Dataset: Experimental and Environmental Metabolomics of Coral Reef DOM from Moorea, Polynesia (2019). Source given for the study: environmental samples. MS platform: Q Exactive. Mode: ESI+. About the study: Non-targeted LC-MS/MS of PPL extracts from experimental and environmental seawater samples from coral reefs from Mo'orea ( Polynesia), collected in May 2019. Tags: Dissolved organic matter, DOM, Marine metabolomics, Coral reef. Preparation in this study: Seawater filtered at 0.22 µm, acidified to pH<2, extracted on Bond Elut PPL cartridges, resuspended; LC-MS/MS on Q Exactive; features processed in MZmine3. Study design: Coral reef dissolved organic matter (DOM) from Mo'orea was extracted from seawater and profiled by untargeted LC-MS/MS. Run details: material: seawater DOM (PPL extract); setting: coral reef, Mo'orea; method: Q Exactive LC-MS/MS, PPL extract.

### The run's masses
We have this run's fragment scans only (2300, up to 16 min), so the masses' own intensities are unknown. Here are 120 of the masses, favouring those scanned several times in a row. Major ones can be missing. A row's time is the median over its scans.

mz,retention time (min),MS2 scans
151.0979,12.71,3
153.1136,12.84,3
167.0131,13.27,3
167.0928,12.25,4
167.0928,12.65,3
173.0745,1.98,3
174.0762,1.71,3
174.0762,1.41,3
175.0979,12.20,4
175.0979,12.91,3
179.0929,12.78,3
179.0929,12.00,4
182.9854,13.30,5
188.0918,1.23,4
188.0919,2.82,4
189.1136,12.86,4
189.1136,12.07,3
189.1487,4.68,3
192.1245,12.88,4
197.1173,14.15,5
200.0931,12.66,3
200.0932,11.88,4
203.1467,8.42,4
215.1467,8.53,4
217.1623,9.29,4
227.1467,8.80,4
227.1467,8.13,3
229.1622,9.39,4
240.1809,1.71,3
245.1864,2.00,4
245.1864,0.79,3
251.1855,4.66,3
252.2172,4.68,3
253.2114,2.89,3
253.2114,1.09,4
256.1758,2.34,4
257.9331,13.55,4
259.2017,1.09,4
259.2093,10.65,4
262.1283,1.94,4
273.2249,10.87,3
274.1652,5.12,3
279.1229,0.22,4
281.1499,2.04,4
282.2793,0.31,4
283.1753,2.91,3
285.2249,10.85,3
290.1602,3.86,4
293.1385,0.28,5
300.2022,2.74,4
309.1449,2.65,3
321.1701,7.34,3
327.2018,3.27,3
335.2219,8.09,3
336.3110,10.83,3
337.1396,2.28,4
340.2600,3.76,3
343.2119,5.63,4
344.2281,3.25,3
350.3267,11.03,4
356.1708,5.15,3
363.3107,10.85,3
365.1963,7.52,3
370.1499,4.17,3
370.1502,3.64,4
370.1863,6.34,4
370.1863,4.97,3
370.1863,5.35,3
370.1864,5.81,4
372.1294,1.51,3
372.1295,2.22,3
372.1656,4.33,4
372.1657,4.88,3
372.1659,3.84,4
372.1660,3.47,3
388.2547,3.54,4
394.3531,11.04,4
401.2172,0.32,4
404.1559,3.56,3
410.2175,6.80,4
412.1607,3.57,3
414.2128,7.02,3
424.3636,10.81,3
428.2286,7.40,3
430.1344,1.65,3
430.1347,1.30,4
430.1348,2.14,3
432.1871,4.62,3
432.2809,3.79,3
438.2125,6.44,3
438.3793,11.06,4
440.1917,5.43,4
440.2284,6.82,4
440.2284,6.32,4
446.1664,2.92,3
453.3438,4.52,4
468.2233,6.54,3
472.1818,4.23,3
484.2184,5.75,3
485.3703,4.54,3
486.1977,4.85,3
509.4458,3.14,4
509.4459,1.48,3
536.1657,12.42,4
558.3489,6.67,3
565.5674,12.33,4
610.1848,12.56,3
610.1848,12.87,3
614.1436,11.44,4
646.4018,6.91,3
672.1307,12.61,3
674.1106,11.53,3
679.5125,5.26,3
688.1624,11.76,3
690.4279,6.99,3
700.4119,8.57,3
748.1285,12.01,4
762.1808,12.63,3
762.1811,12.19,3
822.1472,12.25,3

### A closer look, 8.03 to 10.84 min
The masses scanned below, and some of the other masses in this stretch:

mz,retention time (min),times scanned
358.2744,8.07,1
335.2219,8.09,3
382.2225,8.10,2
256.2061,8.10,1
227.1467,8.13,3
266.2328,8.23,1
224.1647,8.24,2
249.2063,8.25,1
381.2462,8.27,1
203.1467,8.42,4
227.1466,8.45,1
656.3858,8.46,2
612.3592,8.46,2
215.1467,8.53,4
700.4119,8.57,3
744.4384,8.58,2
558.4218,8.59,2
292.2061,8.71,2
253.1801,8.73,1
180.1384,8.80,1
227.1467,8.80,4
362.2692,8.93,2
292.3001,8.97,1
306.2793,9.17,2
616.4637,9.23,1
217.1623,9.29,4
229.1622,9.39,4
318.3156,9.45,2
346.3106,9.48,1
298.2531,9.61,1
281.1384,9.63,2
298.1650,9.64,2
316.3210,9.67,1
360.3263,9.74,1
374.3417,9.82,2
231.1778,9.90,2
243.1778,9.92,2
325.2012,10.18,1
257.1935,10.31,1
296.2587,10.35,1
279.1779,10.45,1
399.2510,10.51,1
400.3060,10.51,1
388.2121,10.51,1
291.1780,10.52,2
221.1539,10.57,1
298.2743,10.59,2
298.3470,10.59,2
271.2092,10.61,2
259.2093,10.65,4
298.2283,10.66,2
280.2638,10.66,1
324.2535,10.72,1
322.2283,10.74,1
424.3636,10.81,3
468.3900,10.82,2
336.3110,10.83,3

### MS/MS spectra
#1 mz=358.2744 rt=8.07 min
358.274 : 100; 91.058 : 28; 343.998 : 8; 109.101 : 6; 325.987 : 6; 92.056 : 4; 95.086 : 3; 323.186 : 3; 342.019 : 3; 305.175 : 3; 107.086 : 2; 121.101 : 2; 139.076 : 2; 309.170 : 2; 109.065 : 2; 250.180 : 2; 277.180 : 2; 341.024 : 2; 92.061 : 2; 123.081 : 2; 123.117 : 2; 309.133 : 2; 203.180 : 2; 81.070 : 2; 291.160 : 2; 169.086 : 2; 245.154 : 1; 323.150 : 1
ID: Fragments with one fitting formula: 139.076 C8H11O2+, 121.101 C9H13+, 109.101 C8H13+, 107.086 C8H11+, 95.086 C7H11+.

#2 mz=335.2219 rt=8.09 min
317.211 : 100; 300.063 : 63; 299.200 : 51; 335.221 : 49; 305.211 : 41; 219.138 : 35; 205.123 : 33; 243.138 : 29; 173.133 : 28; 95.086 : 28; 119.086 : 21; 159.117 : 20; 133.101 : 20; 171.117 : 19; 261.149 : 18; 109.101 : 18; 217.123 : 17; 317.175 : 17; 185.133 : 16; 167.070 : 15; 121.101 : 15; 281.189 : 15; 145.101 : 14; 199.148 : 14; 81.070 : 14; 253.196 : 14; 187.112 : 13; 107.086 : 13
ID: Mass differences fit H2O to 317.211, CH2O to 305.211, 2 H2O to 299.200, 3 H2O to 281.189. C20H31O4+; most likely C20H30O4 as [M+H]+. No structure assigned. Estimated probability 0.82.

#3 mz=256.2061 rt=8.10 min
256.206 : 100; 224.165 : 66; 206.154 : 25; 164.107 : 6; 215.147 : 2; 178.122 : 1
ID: Best ion formula, uncertain: C18H26N+. Possibly formed in the source.

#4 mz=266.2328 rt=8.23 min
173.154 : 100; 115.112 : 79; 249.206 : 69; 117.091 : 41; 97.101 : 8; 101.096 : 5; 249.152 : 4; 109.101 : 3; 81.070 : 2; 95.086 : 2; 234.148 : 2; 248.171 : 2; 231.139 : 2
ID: Mass differences fit NH3 to 249.206. Likely Tri(propylene glycol) butyl ether, CCCCOCC(C)OCC(C)OCC(C)O (C13H28O4, [M+NH4]+). Estimated probability 0.71. Likely class: Organooxygen compounds.
Candidates for C13H28O4 [M+NH4]+, with the chance of each: Tri(propylene glycol) butyl ether, CCCCOCC(C)OCC(C)OCC(C)O (0.71) | 3-[3-(3-butoxypropoxy)propoxy]propan-1-ol, CCCCOCCCOCCCOCCCO (0.08) | other (0.21)

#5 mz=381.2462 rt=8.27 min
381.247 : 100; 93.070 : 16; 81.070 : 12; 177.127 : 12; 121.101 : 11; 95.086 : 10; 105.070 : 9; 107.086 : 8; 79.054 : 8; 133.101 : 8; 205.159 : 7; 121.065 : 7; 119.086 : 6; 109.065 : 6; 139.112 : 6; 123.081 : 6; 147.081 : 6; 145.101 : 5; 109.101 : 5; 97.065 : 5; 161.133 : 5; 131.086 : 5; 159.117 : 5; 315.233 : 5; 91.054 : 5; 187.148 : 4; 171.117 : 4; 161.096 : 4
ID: Fragments with one fitting formula: 121.101 C9H13+, 105.070 C8H9+, 95.086 C7H11+, 93.070 C7H9+, 81.070 C6H9+. Formula candidates: C22H37O3S+ 0.56.

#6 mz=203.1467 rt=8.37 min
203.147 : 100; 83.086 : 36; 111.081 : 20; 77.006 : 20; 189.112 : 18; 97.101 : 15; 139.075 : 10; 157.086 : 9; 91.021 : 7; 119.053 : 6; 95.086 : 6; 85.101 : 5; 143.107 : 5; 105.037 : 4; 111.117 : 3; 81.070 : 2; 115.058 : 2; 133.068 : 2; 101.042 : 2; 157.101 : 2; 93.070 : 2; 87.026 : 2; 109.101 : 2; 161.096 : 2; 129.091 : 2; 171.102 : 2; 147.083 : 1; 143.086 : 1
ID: C11H23OS+; most likely C11H22OS as [M+H]+. No structure assigned. Estimated probability 0.85.

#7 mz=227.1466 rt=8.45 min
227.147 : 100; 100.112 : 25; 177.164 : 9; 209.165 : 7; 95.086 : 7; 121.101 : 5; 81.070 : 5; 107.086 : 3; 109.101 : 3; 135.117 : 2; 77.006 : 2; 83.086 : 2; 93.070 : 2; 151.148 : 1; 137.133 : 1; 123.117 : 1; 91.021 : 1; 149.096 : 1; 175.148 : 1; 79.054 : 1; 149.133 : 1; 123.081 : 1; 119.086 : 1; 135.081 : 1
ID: The ion is C13H23OS+. This scan alone may not settle the call.

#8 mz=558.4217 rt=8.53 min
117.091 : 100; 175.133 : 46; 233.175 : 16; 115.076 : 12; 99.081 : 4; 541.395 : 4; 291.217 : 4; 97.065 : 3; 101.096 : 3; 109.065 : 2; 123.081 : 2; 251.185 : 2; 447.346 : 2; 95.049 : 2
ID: Tentatively PPG (9), CC(O)COC(C)COC(C)COC(C)COC(C)COC(C)COC(C)COC(C)COC(C)CO (C27H56O10, [M+NH4]+). Estimated probability 0.66.
Candidates for C27H56O10 [M+NH4]+, with the chance of each: PPG (9), CC(O)COC(C)COC(C)COC(C)COC(C)COC(C)COC(C)COC(C)COC(C)CO (0.66) | other (0.34)

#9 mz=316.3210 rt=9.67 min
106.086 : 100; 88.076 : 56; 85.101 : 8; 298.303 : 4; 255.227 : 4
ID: The ion is C19H42NO2+. Estimated probability 1.00.

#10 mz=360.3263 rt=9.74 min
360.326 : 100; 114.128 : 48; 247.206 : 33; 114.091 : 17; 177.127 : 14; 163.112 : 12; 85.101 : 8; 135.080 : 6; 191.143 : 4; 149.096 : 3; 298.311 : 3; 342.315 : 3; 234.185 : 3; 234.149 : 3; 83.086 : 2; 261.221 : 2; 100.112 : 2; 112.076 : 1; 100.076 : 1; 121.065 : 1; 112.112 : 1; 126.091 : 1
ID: C24H42NO+; most likely C24H41NO as [M+H]+. No structure assigned. Estimated probability 0.73.

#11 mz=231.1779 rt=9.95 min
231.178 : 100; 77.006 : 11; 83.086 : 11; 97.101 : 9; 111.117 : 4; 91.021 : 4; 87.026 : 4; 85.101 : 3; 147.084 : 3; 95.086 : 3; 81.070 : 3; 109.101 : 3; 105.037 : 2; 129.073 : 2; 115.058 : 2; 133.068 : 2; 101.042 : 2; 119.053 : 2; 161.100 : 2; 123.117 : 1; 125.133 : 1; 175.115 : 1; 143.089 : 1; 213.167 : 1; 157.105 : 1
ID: C13H27OS+; most likely C13H26OS as [M+H]+. No structure assigned. Estimated probability 0.96.

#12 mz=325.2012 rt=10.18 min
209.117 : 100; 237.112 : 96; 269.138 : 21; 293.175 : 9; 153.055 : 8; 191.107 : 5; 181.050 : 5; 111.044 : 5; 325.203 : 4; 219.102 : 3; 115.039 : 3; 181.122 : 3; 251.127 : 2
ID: Best ion formula, uncertain: C18H29O5+. Estimated probability 0.84.

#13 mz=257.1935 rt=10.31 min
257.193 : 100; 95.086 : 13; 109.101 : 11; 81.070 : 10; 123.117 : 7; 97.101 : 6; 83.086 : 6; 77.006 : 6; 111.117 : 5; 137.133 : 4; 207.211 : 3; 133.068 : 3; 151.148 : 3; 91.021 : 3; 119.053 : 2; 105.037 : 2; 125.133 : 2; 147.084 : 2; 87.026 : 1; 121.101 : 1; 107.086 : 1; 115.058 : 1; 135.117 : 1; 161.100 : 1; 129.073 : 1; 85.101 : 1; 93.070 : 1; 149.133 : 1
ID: The ion is C15H29OS+. Estimated probability 0.95.

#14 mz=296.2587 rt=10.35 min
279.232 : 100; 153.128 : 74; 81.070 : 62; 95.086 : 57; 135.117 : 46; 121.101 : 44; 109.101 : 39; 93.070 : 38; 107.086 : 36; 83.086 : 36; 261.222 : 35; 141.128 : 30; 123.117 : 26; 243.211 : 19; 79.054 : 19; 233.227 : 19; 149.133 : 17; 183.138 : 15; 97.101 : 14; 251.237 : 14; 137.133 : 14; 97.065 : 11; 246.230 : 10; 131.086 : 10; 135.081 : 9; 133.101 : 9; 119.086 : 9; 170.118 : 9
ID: The ion is C18H34NO2+. Estimated probability 1.00.

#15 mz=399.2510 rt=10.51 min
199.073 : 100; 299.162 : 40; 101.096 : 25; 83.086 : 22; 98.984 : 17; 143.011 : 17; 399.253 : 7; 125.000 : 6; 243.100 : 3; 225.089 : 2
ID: Putatively Tri(butoxyethyl)phosphate (C18H39O7P, [M+H]+): C(CCC)OCCOP(=O)(OCCOCCCC)OCCOCCCC

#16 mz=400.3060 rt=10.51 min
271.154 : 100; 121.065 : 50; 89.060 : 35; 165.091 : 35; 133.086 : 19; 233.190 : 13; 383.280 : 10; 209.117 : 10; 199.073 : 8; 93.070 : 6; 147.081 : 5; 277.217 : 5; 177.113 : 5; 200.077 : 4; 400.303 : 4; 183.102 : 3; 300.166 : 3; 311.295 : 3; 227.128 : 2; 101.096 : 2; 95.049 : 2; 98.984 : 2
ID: The ion is C22H42NO5+. Estimated probability 1.00.

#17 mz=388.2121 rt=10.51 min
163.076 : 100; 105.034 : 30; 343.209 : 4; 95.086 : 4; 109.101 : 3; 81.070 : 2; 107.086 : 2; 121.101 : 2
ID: The ion is C22H30NO5+. Estimated probability 0.98.

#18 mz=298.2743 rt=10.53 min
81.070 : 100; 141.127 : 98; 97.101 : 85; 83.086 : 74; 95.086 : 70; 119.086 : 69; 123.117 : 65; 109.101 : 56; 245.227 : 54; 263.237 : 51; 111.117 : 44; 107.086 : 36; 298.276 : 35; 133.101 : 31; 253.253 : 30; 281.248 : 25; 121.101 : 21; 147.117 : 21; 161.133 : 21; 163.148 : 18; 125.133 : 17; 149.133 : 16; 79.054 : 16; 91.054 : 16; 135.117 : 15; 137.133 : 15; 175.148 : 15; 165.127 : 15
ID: The ion is C18H36NO2+. Estimated probability 1.00.

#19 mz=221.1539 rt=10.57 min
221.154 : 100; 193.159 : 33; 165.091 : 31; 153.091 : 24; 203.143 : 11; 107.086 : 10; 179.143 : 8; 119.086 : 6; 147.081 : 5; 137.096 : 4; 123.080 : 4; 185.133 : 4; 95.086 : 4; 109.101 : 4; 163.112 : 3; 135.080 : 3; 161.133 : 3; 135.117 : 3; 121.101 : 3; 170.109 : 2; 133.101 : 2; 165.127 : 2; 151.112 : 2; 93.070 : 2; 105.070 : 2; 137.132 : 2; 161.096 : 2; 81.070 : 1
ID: The ion is C14H21O2+. Estimated probability 1.00.

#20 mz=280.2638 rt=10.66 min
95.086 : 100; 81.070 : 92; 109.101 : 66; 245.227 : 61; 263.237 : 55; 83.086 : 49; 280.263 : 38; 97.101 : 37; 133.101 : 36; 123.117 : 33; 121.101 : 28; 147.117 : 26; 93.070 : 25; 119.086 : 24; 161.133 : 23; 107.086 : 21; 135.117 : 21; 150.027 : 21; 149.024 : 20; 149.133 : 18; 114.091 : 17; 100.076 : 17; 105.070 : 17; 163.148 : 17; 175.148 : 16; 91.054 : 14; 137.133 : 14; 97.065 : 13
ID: The ion is C18H34NO+. Estimated probability 0.99.

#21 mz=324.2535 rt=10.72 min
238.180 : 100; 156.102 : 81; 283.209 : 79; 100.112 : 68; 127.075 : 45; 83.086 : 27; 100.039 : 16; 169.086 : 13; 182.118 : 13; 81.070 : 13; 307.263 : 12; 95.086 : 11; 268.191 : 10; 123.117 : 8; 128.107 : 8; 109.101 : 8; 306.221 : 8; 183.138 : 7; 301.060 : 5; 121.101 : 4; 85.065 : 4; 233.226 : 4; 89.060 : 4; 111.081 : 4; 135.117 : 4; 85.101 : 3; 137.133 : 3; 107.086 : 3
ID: C19H34NO3+; most likely C19H33NO3 as [M+H]+. No structure assigned. Estimated probability 0.92.

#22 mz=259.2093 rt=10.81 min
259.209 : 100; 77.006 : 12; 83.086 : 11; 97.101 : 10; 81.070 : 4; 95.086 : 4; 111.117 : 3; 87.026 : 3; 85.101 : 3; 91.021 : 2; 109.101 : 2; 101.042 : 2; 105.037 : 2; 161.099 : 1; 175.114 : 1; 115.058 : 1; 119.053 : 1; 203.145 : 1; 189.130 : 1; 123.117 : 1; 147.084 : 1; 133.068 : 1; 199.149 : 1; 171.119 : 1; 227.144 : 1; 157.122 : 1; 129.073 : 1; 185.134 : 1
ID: C15H31OS+; most likely C15H30OS as [M+H]+. No structure assigned. Estimated probability 0.92.

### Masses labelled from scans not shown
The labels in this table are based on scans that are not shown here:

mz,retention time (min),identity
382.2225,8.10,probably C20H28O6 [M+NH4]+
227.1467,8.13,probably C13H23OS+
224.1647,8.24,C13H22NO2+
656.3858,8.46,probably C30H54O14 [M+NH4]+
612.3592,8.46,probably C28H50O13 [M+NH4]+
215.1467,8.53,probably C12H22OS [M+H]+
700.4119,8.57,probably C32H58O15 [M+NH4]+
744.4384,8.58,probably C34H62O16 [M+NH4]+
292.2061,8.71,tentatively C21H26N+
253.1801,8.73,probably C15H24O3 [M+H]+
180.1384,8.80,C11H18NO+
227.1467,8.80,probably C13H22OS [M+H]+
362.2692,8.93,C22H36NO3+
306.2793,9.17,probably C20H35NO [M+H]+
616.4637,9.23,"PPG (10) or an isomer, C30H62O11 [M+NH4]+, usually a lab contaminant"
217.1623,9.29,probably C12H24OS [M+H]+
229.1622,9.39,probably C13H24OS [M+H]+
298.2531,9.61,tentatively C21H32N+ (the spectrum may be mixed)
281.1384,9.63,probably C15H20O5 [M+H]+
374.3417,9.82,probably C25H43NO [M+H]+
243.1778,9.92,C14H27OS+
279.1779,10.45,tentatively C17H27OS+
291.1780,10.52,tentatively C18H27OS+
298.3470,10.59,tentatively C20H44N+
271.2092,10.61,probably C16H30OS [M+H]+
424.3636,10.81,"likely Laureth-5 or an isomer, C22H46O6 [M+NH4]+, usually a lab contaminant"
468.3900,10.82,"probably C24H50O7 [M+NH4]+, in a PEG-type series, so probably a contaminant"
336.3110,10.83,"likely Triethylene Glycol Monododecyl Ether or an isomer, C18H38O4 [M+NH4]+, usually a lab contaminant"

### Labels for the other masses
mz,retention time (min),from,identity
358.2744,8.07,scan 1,no label
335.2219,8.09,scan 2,probably C20H30O4 [M+H]+
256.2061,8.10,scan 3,tentatively C18H26N+
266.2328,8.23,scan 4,"likely Tri(propylene glycol) butyl ether, C13H28O4 [M+NH4]+, usually a lab contaminant"
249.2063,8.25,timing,"probably [M+H]+ of the molecule that gives 266.2328 (likely Tri(propylene glycol) butyl ether), usually a lab contaminant"
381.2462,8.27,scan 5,no label
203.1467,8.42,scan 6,probably C11H22OS [M+H]+
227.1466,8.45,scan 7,probably C13H23OS+
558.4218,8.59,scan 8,"tentatively PPG (9), C27H56O10 [M+NH4]+, usually a lab contaminant"
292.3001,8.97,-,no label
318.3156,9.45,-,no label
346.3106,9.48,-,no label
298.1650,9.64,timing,probably [M+NH4]+ of the molecule that gives 281.1384 (C15H20O5)
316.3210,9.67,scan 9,C19H42NO2+
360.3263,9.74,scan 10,probably C24H41NO [M+H]+
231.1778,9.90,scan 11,probably C13H26OS [M+H]+
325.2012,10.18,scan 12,tentatively C18H29O5+
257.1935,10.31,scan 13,C15H29OS+
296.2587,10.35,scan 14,C18H34NO2+
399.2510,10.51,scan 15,"putatively Tri(butoxyethyl)phosphate, C18H39O7P [M+H]+, usually a lab contaminant"
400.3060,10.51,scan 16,C22H42NO5+
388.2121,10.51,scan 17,C22H30NO5+
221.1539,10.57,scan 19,C14H21O2+
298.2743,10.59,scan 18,C18H36NO2+
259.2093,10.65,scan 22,probably C15H30OS [M+H]+
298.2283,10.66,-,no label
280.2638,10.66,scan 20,C18H34NO+
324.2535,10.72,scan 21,probably C19H33NO3 [M+H]+
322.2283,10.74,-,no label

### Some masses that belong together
- At 8.23 min, 2 masses probably come from one molecule, likely Tri(propylene glycol) butyl ether (C13H28O4), usually a lab contaminant: 266.2328 [M+NH4]+ and 249.2063 [M+H]+.
- At 9.63 min, 2 masses probably come from one molecule, C15H20O5: 281.1384 [M+H]+ and 298.1650 [M+NH4]+.